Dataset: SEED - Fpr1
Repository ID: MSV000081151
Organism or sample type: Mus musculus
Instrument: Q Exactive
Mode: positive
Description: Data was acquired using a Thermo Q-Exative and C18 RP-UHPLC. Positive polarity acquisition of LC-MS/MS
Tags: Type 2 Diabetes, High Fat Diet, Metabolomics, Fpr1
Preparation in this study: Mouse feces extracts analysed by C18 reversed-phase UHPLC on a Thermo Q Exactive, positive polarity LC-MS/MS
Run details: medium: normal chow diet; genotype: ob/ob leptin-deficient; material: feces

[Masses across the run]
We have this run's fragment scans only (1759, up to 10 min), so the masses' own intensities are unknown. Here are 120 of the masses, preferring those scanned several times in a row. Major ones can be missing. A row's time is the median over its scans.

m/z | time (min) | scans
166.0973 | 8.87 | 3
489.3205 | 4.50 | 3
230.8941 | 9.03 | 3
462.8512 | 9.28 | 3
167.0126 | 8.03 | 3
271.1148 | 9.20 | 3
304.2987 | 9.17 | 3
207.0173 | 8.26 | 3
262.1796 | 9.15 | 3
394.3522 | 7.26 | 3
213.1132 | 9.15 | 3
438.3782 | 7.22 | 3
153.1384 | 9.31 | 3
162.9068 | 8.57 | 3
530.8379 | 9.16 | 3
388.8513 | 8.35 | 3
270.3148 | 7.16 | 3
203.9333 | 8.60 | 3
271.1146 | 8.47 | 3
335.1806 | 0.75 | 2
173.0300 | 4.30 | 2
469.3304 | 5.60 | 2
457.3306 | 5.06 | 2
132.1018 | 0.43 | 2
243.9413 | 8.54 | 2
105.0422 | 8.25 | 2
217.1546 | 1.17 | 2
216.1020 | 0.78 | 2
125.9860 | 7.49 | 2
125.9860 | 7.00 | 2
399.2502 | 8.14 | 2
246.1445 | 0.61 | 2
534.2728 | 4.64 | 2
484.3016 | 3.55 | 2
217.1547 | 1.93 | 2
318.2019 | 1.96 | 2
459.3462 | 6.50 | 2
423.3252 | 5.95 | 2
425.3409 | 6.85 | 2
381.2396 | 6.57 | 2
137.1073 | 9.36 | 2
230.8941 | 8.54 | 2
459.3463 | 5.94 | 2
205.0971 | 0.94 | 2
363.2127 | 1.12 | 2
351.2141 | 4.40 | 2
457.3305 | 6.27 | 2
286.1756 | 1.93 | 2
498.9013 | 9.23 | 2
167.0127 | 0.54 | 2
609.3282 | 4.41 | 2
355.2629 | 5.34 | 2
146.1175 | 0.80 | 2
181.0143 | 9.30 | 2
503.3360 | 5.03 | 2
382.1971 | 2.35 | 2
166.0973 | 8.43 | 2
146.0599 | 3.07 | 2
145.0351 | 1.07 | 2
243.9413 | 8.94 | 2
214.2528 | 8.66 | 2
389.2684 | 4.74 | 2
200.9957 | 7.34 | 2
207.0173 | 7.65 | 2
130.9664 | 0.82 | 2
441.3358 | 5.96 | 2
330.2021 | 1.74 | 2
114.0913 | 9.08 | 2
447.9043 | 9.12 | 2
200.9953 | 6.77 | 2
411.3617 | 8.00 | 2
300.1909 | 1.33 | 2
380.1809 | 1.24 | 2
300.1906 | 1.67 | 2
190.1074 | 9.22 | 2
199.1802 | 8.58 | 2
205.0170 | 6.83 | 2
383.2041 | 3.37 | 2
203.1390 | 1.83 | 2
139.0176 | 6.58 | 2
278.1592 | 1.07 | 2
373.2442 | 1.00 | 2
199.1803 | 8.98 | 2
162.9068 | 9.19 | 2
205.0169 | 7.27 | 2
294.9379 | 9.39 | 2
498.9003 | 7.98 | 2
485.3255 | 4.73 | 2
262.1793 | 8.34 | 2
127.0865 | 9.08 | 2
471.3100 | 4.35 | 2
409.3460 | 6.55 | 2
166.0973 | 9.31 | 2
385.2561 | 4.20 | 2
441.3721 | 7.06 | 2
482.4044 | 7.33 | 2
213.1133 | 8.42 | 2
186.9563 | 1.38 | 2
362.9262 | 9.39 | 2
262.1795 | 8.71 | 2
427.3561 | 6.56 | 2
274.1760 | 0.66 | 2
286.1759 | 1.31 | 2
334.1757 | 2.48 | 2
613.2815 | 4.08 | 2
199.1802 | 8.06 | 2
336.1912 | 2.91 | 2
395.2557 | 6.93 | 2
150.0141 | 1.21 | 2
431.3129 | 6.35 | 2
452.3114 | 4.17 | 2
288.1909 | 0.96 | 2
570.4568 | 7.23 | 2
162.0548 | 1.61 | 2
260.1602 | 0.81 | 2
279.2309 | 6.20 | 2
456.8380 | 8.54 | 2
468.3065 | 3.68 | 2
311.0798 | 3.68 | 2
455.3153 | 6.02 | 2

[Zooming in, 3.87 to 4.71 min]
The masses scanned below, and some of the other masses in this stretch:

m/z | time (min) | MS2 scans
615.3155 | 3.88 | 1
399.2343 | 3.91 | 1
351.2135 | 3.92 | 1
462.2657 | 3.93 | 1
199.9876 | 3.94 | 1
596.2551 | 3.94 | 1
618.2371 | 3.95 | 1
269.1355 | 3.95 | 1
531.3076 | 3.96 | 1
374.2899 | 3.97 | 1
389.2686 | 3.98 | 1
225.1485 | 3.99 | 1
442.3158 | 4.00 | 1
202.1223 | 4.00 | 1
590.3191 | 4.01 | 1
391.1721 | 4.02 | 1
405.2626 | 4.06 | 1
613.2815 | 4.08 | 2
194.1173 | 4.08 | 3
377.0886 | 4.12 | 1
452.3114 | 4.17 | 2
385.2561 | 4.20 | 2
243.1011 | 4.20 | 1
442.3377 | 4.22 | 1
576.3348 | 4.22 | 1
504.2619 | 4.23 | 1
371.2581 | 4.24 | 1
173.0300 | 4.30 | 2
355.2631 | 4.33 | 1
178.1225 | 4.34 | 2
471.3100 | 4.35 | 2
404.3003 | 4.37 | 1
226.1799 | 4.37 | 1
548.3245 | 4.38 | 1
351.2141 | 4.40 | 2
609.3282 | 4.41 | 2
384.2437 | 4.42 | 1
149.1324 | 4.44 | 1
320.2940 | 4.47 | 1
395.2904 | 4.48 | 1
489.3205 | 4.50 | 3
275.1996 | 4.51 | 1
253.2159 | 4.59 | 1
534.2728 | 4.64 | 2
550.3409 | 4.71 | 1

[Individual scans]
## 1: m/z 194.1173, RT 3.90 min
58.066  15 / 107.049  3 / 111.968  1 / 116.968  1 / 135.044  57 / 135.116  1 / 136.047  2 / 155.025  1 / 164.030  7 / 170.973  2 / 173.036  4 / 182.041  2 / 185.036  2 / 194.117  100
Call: Likely formula C11H15NO2 ([M+H]+, ion C11H16NO2+). A better scan would help confirm this.
Assigned peaks:
58.066 C3H8N+
107.049 C7H7O+ loss of C4H9NO
135.044 C8H7O2+ loss of C3H9N
194.117 C11H16NO2+ precursor

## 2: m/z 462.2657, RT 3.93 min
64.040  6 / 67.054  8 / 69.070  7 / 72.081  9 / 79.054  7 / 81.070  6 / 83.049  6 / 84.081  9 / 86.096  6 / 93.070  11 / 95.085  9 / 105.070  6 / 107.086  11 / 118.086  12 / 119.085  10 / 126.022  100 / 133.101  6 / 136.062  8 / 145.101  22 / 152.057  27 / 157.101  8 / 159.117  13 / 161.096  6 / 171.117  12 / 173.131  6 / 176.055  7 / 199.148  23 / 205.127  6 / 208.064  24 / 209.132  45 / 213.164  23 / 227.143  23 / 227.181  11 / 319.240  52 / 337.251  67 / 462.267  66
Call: Ion formula probably C26H40NO4S+.
Assigned peaks:
64.040 CH6NO2+
67.054 C5H7+
69.070 C5H9+
72.081 C4H10N+
79.054 C6H7+
81.070 C6H9+
83.049 C5H7O+
84.081 C5H10N+
86.096 C5H12N+
93.070 C7H9+
95.085 C7H11+
105.070 C8H9+
107.086 C8H11+
118.086 C5H12NO2+
119.085 C9H11+
126.022 C2H8NO3S+
133.101 C10H13+
145.101 C11H13+
157.101 C12H13+
159.117 C12H15+
161.096 C11H13O+
171.117 C13H15+
199.148 C15H19+
205.127 C10H21O2S+
208.064 C7H14NO4S+
209.132 C16H17+
213.164 C16H21+
227.143 C16H19O+
337.251 C24H33O+
462.267 C26H40NO4S+ precursor

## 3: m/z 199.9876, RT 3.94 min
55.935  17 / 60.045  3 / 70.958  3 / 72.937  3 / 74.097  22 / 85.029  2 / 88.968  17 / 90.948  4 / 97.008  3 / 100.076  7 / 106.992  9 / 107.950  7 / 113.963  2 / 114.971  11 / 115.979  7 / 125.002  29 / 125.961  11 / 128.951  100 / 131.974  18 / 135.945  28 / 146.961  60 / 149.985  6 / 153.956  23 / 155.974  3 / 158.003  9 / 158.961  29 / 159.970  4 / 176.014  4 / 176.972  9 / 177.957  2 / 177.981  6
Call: Likely inorganic or metal-containing ion.

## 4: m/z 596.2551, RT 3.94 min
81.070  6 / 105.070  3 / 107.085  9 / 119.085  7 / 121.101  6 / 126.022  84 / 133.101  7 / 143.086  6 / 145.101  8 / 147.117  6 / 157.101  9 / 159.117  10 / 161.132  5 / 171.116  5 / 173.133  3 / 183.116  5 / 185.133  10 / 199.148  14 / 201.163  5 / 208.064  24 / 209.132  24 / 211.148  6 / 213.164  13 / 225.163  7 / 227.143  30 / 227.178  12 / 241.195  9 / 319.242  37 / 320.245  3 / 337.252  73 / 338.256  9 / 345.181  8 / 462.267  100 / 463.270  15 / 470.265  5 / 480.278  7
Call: Composition C26H46NO10S2+; not identified further. Class: Steroids and steroid derivatives.
Assigned peaks:
81.070 C6H9+
107.085 C8H11+
119.085 C9H11+
121.101 C9H13+
126.022 C2H8NO3S+
133.101 C10H13+
143.086 C11H11+
145.101 C11H13+
147.117 C11H15+
157.101 C12H13+
159.117 C12H15+
161.132 C12H17+
171.116 C13H15+
183.116 C14H15+
185.133 C14H17+
199.148 C15H19+
201.163 C15H21+
208.064 C7H14NO4S+
209.132 C16H17+
211.148 C16H19+
213.164 C16H21+
225.163 C17H21+
227.143 C16H19O+
241.195 C18H25+
319.242 C24H31+
337.252 C24H33O+

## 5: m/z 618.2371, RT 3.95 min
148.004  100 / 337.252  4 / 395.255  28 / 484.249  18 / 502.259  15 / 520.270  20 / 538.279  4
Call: [M+Na]+ of C26H45NO10S2; a weak lead is 3-Sulfocholyltaurine, CC(CCC(=O)NCCS(=O)(=O)O)C1CCC2C3C(O)CC4CC(OS(=O)(=O)O)CCC4(C)C3CC(O)C12C or something close to it. Class: Steroids and steroid derivatives.
Assigned peaks:
484.249 C25H40O7S+•
520.270 C26H43NNaO6S+ loss of H2O4S
Possible structures for C26H45NO10S2 [M+Na]+ (probability):
0.14 3-Sulfocholyltaurine, CC(CCC(=O)NCCS(=O)(=O)O)C1CCC2C3C(O)CC4CC(OS(=O)(=O)O)CCC4(C)C3CC(O)C12C
0.09 CC(CCC(=O)NCCS(=O)(=O)O)C1CCC2C3C(OS(=O)(=O)O)CC4CC(O)CCC4(C)C3CC(O)C12C
0.07 CC(CCC(=O)NCCS(=O)(=O)O)C1CCC2C3C(OS(=O)(=O)O)C(O)C4CC(O)CCC4(C)C3CCC12C
0.70 not listed

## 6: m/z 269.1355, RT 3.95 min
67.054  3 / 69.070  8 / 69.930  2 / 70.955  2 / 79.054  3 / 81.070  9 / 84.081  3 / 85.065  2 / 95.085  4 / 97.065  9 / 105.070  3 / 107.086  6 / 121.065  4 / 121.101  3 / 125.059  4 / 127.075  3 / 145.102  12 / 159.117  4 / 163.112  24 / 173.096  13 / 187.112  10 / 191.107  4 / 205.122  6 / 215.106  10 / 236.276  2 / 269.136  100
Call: By mass alone: 159.117 C12H15+, 145.102 C11H13+, 107.086 C8H11+, 105.070 C8H9+, 95.085 C7H11+, 85.065 C5H9O+, 84.081 C5H10N+, 81.070 C6H9+, 79.054 C6H7+, 69.070 C5H9+, 67.054 C5H7+.

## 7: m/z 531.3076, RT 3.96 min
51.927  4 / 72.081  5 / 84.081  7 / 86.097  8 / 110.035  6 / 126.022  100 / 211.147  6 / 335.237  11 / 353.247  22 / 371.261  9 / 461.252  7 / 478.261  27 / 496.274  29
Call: Ion formula probably C26H47N2O7S+. Class: Steroids and steroid derivatives.
Assigned peaks:
72.081 C4H10N+
84.081 C5H10N+
86.097 C5H12N+
126.022 C2H8NO3S+
211.147 C16H19+
371.261 C21H39O3S+
478.261 C26H40NO5S+ loss of 2 H2O + NH3
496.274 C26H42NO6S+ loss of H2O + NH3
Possible structures for C26H43NO7S [M+NH4]+ (probability):
0.14 CC(CCC(=O)NCCS(=O)(=O)O)C1CCC2C3C(=O)C(O)C4CC(O)CCC4(C)C3CCC12C (in silico)
0.86 not listed

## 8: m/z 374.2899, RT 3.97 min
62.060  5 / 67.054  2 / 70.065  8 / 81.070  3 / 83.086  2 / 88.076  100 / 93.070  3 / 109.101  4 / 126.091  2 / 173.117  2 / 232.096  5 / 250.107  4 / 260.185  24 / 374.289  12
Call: Likely formula C20H39NO5 ([M+H]+, ion C20H40NO5+). A better scan would help confirm this.
Assigned peaks:
62.060 C2H8NO+
70.065 C4H8N+
88.076 C4H10NO+
109.101 C8H13+
260.185 C13H26NO4+
374.289 C20H40NO5+ precursor

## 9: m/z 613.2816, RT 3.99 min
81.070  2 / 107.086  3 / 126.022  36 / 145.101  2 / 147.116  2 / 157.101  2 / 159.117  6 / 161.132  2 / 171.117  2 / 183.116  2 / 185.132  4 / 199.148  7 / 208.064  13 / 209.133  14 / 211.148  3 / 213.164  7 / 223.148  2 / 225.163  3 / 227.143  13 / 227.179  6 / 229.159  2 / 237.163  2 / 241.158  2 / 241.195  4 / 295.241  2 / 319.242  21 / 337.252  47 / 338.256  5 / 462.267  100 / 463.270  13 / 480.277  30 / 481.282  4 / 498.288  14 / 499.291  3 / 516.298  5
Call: Composition C26H49N2O10S2+; not identified further.

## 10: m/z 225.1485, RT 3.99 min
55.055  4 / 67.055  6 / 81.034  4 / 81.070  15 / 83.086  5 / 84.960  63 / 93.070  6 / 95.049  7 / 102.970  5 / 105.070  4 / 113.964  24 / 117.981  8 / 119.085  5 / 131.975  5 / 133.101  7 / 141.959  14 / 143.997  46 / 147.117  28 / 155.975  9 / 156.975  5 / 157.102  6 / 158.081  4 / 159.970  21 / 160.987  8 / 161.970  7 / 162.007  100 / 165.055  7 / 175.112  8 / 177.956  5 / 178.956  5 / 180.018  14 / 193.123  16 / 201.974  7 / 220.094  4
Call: Composition C13H21O3+; not identified further. A better scan would help confirm this. Some main peaks are unassigned, so the spectrum may be mixed.

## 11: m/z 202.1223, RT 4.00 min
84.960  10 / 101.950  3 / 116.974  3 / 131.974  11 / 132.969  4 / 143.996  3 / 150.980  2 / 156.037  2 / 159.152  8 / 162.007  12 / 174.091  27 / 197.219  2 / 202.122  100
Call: Ion formula probably C13H16NO+.

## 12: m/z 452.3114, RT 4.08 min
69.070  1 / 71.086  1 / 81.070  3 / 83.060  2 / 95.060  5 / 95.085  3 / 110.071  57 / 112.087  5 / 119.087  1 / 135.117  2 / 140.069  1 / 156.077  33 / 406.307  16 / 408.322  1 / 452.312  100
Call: Likely formula C24H41N3O5 ([M+H]+, ion C24H42N3O5+). Class: Carboxylic acids and derivatives.
Assigned peaks:
81.070 C6H9+
95.060 C5H7N2+
95.085 C7H11+
110.071 C5H8N3+
112.087 C5H10N3+
156.077 C6H10N3O2+
406.307 C23H40N3O3+ loss of CH2O2
452.312 C24H42N3O5+ precursor
Possible structures for C24H41N3O5 [M+H]+ (probability):
0.12 O=C(O)CCCCCCCCCCCCCCCCC(=O)NC(Cc1cnc[nH]1)C(=O)O (in silico)
0.04 O=C(CCCCCCCC1OC1CCCCCCCCO)NC(Cc1cnc[nH]1)C(=O)O (in silico)
0.84 not listed

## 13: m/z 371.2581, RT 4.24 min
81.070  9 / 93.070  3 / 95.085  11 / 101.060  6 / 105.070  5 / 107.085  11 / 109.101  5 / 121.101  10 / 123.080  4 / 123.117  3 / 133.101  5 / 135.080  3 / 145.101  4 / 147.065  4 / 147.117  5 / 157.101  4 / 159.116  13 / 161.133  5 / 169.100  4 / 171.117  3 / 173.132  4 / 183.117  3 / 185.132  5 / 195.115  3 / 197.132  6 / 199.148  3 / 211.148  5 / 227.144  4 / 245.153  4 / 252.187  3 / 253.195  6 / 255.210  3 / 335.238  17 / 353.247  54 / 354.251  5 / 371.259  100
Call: Level 3: related to the [M+H-H2O]+ ion of Deoxycholic acid, CC(CCC(=O)O)C1CCC2C3CCC4CC(O)CCC4(C)C3CC(O)C12C, with -H4 (-4.0313 Da). Ion formula C24H35O3+. Treat the relationship as a lead only.
Assigned peaks:
81.070 C6H9+
93.070 C7H9+
95.085 C7H11+
105.070 C8H9+
107.085 C8H11+
109.101 C8H13+
121.101 C9H13+
123.117 C9H15+
133.101 C10H13+
145.101 C11H13+
147.117 C11H15+
157.101 C12H13+
159.116 C12H15+
161.133 C12H17+
171.117 C13H15+
173.132 C13H17+
183.117 C14H15+
185.132 C14H17+
197.132 C15H17+
199.148 C15H19+
211.148 C16H19+
335.238 C24H31O+ loss of 2 H2O
353.247 C24H33O2+ loss of H2O
371.259 C24H35O3+ precursor

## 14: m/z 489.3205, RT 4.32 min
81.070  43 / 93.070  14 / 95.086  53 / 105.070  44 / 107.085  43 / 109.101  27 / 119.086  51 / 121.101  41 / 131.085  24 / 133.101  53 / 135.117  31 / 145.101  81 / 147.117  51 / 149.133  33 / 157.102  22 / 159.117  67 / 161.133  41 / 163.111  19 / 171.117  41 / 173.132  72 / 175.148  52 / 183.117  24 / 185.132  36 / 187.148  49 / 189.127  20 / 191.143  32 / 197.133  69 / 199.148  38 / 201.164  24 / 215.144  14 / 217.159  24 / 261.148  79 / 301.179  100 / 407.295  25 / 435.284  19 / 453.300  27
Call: Composition C29H45O6+; not identified further. This ion alone may not settle the call.
Assigned peaks:
81.070 C6H9+
93.070 C7H9+
95.086 C7H11+
105.070 C8H9+
107.085 C8H11+
109.101 C8H13+
119.086 C9H11+
121.101 C9H13+
131.085 C10H11+
133.101 C10H13+
135.117 C10H15+
145.101 C11H13+
147.117 C11H15+
149.133 C11H17+
157.102 C12H13+
159.117 C12H15+
161.133 C12H17+
163.111 C11H15O+
171.117 C13H15+
173.132 C13H17+
175.148 C13H19+
183.117 C14H15+
185.132 C14H17+
187.148 C14H19+
189.127 C13H17O+
191.143 C13H19O+
197.133 C15H17+
199.148 C15H19+
201.164 C15H21+
215.144 C15H19O+
217.159 C15H21O+
261.148 C16H21O3+
301.179 C19H25O3+
407.295 C28H39O2+
453.300 C29H41O4+ loss of 2 H2O

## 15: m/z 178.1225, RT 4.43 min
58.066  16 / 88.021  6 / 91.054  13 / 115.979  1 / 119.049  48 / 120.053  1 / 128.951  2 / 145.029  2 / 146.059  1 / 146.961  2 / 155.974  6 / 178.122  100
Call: Composition C11H16NO+; not identified further.
Assigned peaks:
58.066 C3H8N+
91.054 C7H7+ loss of C4H9NO
119.049 C8H7O+ loss of C3H9N
178.122 C11H16NO+ precursor
Possible structures for C11H16NO [M]+ (probability):
0.34 (3-formylphenyl)methyl-trimethylazanium, C[N+](C)(C)Cc1cccc(C=O)c1
0.27 (2-formylphenyl)methyl-trimethylazanium, C[N+](C)(C)Cc1ccccc1C=O
0.16 trimethyl(phenacyl)azanium, C[N+](C)(C)CC(=O)c1ccccc1
0.04 (4-formylphenyl)methyl-trimethylazanium, C[N+](C)(C)Cc1ccc(C=O)cc1
0.19 not listed

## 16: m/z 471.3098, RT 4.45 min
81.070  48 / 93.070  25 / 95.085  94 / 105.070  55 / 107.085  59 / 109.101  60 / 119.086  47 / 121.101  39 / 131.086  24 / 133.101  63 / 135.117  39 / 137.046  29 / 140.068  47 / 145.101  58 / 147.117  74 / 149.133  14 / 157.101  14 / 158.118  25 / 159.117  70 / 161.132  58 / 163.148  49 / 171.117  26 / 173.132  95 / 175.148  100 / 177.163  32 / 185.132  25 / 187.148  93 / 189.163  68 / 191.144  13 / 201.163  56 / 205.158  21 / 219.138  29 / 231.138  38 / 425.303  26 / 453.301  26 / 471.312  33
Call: Composition C29H43O5+; not identified further.
Assigned peaks:
81.070 C6H9+
93.070 C7H9+
95.085 C7H11+
105.070 C8H9+
107.085 C8H11+
109.101 C8H13+
119.086 C9H11+
121.101 C9H13+
131.086 C10H11+
133.101 C10H13+
135.117 C10H15+
145.101 C11H13+
147.117 C11H15+
149.133 C11H17+
157.101 C12H13+
159.117 C12H15+
161.132 C12H17+
163.148 C12H19+
171.117 C13H15+
173.132 C13H17+
175.148 C13H19+
177.163 C13H21+
185.132 C14H17+
187.148 C14H19+
189.163 C14H21+
191.144 C13H19O+
201.163 C15H21+
205.158 C14H21O+
219.138 C14H19O2+
231.138 C15H19O2+
425.303 C28H41O3+ loss of CH2O2
453.301 C29H41O4+ loss of H2O
471.312 C29H43O5+ precursor

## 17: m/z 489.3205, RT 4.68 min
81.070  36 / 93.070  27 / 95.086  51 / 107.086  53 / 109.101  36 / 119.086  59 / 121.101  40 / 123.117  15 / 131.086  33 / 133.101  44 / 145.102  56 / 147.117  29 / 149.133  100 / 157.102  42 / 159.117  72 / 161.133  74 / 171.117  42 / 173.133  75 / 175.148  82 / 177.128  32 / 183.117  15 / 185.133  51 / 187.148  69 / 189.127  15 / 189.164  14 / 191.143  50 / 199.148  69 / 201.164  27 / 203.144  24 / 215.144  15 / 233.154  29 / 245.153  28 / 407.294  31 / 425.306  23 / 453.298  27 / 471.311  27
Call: Likely formula C29H44O6 ([M+H]+, ion C29H45O6+).
Assigned peaks:
81.070 C6H9+
93.070 C7H9+
95.086 C7H11+
107.086 C8H11+
109.101 C8H13+
119.086 C9H11+
121.101 C9H13+
123.117 C9H15+
131.086 C10H11+
133.101 C10H13+
145.102 C11H13+
147.117 C11H15+
149.133 C11H17+
157.102 C12H13+
159.117 C12H15+
161.133 C12H17+
171.117 C13H15+
173.133 C13H17+
175.148 C13H19+
177.128 C12H17O+
183.117 C14H15+
185.133 C14H17+
187.148 C14H19+
189.127 C13H17O+
189.164 C14H21+
191.143 C13H19O+
199.148 C15H19+
201.164 C15H21+
215.144 C15H19O+
233.154 C15H21O2+
245.153 C16H21O2+
407.294 C28H39O2+
425.306 C28H41O3+ loss of CH2O2 + H2O
453.298 C29H41O4+ loss of 2 H2O
471.311 C29H43O5+ loss of H2O
Possible structures for C29H44O6 [M+H]+ (probability):
0.15 CC1(C)CCC2(C(=O)O)CCC3=C(CCC4C3(C)CCC3C4(C)CC(O)C(O)C3(C)C(=O)O)C2C1
0.85 not listed

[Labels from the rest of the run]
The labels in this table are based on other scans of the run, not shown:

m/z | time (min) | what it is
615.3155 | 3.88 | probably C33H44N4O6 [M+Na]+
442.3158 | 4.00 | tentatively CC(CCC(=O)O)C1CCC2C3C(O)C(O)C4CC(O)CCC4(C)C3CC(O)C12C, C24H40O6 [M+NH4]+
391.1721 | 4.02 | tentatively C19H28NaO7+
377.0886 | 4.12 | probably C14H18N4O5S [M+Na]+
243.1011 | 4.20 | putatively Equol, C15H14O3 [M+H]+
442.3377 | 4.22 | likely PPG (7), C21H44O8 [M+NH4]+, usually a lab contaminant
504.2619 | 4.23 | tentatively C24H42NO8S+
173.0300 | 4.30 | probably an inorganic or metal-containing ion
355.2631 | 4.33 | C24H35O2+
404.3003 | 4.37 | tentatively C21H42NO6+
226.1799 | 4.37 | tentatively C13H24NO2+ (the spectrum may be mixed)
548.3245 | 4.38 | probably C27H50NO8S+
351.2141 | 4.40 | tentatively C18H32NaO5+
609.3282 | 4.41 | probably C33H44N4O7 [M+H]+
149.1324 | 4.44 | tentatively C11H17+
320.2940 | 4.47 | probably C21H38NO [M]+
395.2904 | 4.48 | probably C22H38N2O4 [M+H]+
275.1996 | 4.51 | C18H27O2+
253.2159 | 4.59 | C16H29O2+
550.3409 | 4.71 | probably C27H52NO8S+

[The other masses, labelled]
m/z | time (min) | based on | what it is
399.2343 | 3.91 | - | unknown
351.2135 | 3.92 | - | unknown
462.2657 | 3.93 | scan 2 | tentatively C26H40NO4S+
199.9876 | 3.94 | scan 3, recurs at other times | probably an inorganic or metal-containing ion (perhaps background, or a peak's tail)
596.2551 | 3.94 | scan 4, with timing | probably [M+H]+ of the molecule that gives 618.2371 (tentatively 3-Sulfocholyltaurine or an isomer)
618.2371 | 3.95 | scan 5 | tentatively 3-Sulfocholyltaurine or an isomer, C26H45NO10S2 [M+Na]+
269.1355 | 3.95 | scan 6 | unknown
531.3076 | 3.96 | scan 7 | tentatively C26H47N2O7S+
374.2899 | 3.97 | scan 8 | probably C20H39NO5 [M+H]+
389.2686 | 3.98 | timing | probably [M+H-2H2O]+ of the molecule that gives 442.3158 (C24H40O6)
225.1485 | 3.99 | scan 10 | probably C13H21O3+ (the spectrum may be mixed)
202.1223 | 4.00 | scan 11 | tentatively C13H16NO+
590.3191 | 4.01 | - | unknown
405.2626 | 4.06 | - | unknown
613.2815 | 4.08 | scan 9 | probably C26H49N2O10S2+
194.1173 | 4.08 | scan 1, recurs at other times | probably C11H15NO2 [M+H]+ (perhaps background, or a peak's tail)
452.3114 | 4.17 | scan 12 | probably C24H41N3O5 [M+H]+
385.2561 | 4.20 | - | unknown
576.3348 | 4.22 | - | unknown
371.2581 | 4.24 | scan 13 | C24H35O3+
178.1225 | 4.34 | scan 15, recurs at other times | C11H16NO+ (perhaps background, or a peak's tail)
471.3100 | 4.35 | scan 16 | C29H43O5+
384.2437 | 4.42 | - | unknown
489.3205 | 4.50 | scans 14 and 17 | probably C29H44O6 [M+H]+
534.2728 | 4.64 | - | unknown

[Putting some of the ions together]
- At 3.95 min, 2 masses probably come from one molecule, tentatively 3-Sulfocholyltaurine or an isomer (C26H45NO10S2): 618.2371 [M+Na]+ and 596.2551 [M+H]+.
- At 4.00 min, 2 masses probably come from one molecule, tentatively CC(CCC(=O)O)C1CCC2C3C(O)C(O)C4CC(O)CCC4(C)C3CC(O)C12C (C24H40O6): 442.3158 [M+NH4]+ and 389.2686 [M+H-2H2O]+.